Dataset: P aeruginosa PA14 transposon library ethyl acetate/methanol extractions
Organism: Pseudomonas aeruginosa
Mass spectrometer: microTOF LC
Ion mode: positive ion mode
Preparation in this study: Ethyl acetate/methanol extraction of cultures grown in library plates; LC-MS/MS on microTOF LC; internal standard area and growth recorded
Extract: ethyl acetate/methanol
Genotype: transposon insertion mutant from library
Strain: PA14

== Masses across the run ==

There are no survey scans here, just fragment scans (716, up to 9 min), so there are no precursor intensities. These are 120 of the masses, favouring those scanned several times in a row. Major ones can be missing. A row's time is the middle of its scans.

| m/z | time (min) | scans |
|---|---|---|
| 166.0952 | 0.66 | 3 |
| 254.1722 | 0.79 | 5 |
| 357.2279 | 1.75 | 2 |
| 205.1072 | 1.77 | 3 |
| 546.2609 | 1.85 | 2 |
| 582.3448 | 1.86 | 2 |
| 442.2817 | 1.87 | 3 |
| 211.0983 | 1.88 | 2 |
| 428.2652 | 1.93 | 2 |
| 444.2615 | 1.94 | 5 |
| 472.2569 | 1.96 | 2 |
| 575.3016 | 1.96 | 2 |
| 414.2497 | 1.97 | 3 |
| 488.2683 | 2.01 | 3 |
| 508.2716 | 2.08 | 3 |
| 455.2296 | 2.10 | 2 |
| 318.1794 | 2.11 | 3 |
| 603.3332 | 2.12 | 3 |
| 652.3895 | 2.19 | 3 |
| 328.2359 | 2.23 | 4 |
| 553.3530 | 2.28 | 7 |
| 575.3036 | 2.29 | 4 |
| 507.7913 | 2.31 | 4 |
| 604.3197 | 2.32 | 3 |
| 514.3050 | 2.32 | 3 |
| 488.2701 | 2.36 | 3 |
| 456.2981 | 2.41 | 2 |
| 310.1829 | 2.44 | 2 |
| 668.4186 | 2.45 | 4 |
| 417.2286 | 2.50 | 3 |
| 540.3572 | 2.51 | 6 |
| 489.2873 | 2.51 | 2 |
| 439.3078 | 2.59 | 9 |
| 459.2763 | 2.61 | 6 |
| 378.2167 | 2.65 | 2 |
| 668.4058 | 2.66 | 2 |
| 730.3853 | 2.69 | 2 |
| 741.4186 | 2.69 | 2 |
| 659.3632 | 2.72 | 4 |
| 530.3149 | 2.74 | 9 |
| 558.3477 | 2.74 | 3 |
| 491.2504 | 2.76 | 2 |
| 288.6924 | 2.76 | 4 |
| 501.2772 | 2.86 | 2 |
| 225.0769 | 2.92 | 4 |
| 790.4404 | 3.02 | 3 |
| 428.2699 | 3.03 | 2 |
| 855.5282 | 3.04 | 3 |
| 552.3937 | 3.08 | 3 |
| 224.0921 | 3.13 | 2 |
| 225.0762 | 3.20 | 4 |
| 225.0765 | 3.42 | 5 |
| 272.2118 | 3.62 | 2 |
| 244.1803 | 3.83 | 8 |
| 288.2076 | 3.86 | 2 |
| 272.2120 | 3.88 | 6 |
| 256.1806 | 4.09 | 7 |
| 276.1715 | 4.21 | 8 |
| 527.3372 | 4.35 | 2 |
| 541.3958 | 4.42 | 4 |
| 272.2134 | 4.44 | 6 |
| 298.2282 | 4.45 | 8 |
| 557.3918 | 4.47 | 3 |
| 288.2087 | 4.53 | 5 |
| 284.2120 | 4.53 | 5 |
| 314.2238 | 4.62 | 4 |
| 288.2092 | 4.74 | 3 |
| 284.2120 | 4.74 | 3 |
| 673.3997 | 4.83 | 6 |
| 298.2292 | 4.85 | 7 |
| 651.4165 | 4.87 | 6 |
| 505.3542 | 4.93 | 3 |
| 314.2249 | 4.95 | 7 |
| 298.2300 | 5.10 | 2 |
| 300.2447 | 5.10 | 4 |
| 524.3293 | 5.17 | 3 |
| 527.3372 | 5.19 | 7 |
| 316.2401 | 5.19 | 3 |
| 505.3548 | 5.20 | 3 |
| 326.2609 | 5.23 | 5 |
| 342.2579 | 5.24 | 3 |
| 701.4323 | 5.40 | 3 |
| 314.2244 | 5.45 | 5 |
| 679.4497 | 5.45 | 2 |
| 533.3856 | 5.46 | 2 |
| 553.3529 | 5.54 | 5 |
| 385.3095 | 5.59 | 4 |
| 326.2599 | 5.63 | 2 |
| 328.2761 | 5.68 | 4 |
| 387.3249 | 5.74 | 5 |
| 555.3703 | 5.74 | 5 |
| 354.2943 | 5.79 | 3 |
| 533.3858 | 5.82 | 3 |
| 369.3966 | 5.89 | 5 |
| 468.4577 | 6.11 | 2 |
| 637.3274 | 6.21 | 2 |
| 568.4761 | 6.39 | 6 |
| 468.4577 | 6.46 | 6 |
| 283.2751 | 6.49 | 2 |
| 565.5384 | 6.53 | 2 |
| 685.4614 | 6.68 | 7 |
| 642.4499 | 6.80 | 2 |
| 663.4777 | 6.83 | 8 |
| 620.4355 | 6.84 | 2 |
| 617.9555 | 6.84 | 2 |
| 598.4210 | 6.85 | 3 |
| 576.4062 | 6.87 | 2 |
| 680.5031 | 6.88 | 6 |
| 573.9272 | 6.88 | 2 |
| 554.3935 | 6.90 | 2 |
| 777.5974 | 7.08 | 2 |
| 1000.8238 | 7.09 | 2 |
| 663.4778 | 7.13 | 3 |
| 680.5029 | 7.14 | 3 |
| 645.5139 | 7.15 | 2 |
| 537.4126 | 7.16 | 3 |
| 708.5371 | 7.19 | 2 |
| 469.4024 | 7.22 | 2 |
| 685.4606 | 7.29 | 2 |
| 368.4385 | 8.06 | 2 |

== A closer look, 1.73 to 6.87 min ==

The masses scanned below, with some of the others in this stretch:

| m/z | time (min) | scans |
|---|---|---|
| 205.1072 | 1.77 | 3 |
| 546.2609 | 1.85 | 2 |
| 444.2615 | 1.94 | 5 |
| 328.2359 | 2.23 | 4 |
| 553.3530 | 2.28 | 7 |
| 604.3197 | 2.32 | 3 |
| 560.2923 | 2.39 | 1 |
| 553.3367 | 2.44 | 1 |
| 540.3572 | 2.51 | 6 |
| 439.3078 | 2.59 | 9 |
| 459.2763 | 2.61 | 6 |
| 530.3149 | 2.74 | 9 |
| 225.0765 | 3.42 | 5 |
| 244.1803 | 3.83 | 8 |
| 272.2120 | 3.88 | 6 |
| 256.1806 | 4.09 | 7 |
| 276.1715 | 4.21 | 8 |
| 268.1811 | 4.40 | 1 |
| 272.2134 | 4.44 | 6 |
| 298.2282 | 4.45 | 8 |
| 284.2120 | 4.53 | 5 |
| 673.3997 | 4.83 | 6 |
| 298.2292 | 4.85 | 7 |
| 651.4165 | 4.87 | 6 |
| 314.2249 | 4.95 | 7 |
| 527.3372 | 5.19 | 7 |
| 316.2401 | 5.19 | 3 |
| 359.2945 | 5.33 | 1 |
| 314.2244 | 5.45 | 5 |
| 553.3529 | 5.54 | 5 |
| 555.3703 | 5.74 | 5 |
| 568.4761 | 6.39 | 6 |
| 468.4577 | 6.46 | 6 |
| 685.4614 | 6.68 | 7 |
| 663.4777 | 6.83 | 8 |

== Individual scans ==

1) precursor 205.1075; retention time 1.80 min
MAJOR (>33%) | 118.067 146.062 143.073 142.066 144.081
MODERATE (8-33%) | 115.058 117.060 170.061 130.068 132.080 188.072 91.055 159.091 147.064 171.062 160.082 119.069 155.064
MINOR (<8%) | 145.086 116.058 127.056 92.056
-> Reads as calcium adduct ion (CaC6H19N3O2+).

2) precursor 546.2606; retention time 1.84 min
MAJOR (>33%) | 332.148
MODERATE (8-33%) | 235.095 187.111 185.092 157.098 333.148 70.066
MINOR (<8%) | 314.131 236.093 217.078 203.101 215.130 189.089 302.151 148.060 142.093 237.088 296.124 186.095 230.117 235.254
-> Best ion formula, uncertain: C23H40N5O8S+. The call may need more than this one scan.
Peak formulas, by exact mass: 70.066: C4H8N+; 157.098: C7H13N2O2+; 185.092: C8H13N2O3+; 187.111: C13H15O+

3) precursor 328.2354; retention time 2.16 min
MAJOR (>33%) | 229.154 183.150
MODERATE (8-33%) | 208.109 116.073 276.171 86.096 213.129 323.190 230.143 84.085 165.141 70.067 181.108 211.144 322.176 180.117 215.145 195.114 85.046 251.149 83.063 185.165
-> Best ion formula, uncertain: C14H34NO7+. The call may need more than this one scan. Some main peaks are unassigned, so the spectrum may be mixed.

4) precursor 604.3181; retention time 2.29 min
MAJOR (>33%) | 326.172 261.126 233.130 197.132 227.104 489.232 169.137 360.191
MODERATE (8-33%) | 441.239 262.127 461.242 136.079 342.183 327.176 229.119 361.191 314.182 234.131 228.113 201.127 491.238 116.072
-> Likely CC(C)C(N)C(=O)N1CCCC1C(=O)NC(Cc1ccc(O)cc1)C(=O)N1CCCC1C(=O)NC(CCC(N)=O)C(=O)O or a close isomer (C29H42N6O8, [M+H]+). Class: Polypeptides. What was isolated is the M+1 isotope of that ion.

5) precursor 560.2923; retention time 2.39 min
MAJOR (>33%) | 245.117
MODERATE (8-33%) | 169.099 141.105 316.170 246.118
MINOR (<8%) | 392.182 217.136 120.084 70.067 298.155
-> Likely formula C24H41N5O10 ([M+H]+, ion C24H42N5O10+). This scan alone may not settle the call.
Chance of each structure for C24H41N5O10 [M+H]+: CCC(C)C(NC(=O)C(CCC(=O)O)NC(=O)C(N)C(C)O)C(=O)N1CCCC1C(=O)NC(C(=O)O)C(C)O (in silico): 10%; CC(C)CC(NC(=O)C(CCC(=O)O)NC(=O)C(N)C(C)O)C(=O)N1CCCC1C(=O)NC(C(=O)O)C(C)O (in silico): 6%; something else: 84%
Peak formulas, by exact mass: 169.099: C8H13N2O2+; 217.136: C13H17N2O+; 245.117: C15H17O3+; 316.170: C10H26N3O8+

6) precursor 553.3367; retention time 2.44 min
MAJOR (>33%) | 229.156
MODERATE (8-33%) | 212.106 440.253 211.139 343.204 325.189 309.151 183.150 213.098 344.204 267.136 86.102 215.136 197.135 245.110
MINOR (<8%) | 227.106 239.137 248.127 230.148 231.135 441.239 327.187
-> Likely formula C26H44N6O7 ([M+H]+, ion C26H45N6O7+). This scan alone may not settle the call.
Peak formulas, by exact mass: 183.150: C10H19N2O+; 211.139: C6H19N4O4+; 212.106: C14H14NO+; 229.156: C11H21N2O3+; 230.148: C10H20N3O3+; 309.151: C9H21N6O6+; 325.189: C15H25N4O4+; 327.187: C11H27N4O7+

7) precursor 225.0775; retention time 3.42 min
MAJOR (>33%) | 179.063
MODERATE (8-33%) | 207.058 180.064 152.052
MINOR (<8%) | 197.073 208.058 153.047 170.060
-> Best ion formula, uncertain: C12H9N4O+. Some main peaks are unassigned, so the spectrum may be mixed.

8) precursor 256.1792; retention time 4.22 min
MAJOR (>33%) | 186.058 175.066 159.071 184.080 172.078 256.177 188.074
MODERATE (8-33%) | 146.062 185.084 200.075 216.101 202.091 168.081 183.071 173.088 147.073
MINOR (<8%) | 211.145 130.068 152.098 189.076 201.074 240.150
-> Reads as calcium adduct ion (CaC12H28N2O+). This scan alone may not settle the call.

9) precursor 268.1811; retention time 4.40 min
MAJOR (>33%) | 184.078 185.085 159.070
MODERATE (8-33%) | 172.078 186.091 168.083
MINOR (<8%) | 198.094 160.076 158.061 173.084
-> Reads as calcium adduct ion (CaC13H28N2O+).

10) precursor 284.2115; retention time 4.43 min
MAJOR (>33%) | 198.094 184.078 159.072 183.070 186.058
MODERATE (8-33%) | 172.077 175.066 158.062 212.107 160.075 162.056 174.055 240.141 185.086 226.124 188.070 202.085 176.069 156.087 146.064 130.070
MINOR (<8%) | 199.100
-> Reads as calcium adduct ion (CaC14H32N2O+).

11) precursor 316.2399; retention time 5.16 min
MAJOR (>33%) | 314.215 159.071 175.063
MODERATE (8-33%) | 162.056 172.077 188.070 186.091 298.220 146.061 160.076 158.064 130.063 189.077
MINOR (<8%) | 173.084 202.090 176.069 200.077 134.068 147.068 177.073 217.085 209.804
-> Reads as magnesium adduct ion (MgC16H33N2ONa+).

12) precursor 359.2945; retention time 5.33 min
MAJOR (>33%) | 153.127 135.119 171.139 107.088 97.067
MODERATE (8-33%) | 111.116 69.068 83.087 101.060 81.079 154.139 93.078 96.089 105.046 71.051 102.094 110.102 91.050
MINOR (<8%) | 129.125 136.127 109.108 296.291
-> Best ion formula, uncertain: C24H39O2+.
Peak formulas, by exact mass: 69.068: C5H9+; 71.051: C4H7O+; 83.087: C6H11+; 101.060: C5H9O2+; 111.116: C8H15+; 153.127: C10H17O+; 171.139: C10H19O2+

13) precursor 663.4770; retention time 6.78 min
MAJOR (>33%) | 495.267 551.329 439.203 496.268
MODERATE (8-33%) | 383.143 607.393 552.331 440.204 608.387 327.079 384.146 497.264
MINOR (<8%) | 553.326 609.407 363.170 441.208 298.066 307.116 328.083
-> Best ion formula, uncertain: C37H68NaO8+. The call may need more than this one scan. Some main peaks are unassigned, so the spectrum may be mixed.

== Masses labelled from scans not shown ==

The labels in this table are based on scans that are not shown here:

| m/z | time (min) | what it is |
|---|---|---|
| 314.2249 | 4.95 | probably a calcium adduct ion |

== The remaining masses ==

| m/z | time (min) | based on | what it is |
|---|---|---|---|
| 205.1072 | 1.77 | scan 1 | probably a calcium adduct ion |
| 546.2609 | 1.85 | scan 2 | tentatively C23H40N5O8S+ |
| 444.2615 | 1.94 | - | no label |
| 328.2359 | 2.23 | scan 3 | tentatively C14H34NO7+ (the spectrum may be mixed) |
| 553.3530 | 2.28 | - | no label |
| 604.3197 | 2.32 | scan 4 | perhaps an isotope peak of C29H43N6O8+ |
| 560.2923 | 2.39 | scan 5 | probably C24H41N5O10 [M+H]+ |
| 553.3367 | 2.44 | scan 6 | probably C26H44N6O7 [M+H]+ |
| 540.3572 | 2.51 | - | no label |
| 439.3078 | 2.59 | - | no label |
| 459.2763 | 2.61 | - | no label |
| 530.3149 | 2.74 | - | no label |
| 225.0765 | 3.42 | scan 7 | tentatively C12H9N4O+ (the spectrum may be mixed) |
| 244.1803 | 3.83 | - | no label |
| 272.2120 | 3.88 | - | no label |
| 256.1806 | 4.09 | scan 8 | probably a calcium adduct ion |
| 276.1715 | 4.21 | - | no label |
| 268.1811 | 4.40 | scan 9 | probably a calcium adduct ion |
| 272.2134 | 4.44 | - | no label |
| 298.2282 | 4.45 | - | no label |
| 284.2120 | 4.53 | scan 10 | probably a calcium adduct ion |
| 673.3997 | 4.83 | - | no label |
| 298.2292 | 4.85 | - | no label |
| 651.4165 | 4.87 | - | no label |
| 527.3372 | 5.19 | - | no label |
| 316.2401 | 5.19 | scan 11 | probably a magnesium adduct ion |
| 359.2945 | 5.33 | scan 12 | tentatively C24H39O2+ |
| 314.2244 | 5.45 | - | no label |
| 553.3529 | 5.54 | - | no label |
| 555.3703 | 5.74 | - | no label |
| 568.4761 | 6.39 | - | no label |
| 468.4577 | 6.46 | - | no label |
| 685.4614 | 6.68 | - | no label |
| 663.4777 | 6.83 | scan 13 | tentatively C37H68NaO8+ (the spectrum may be mixed) |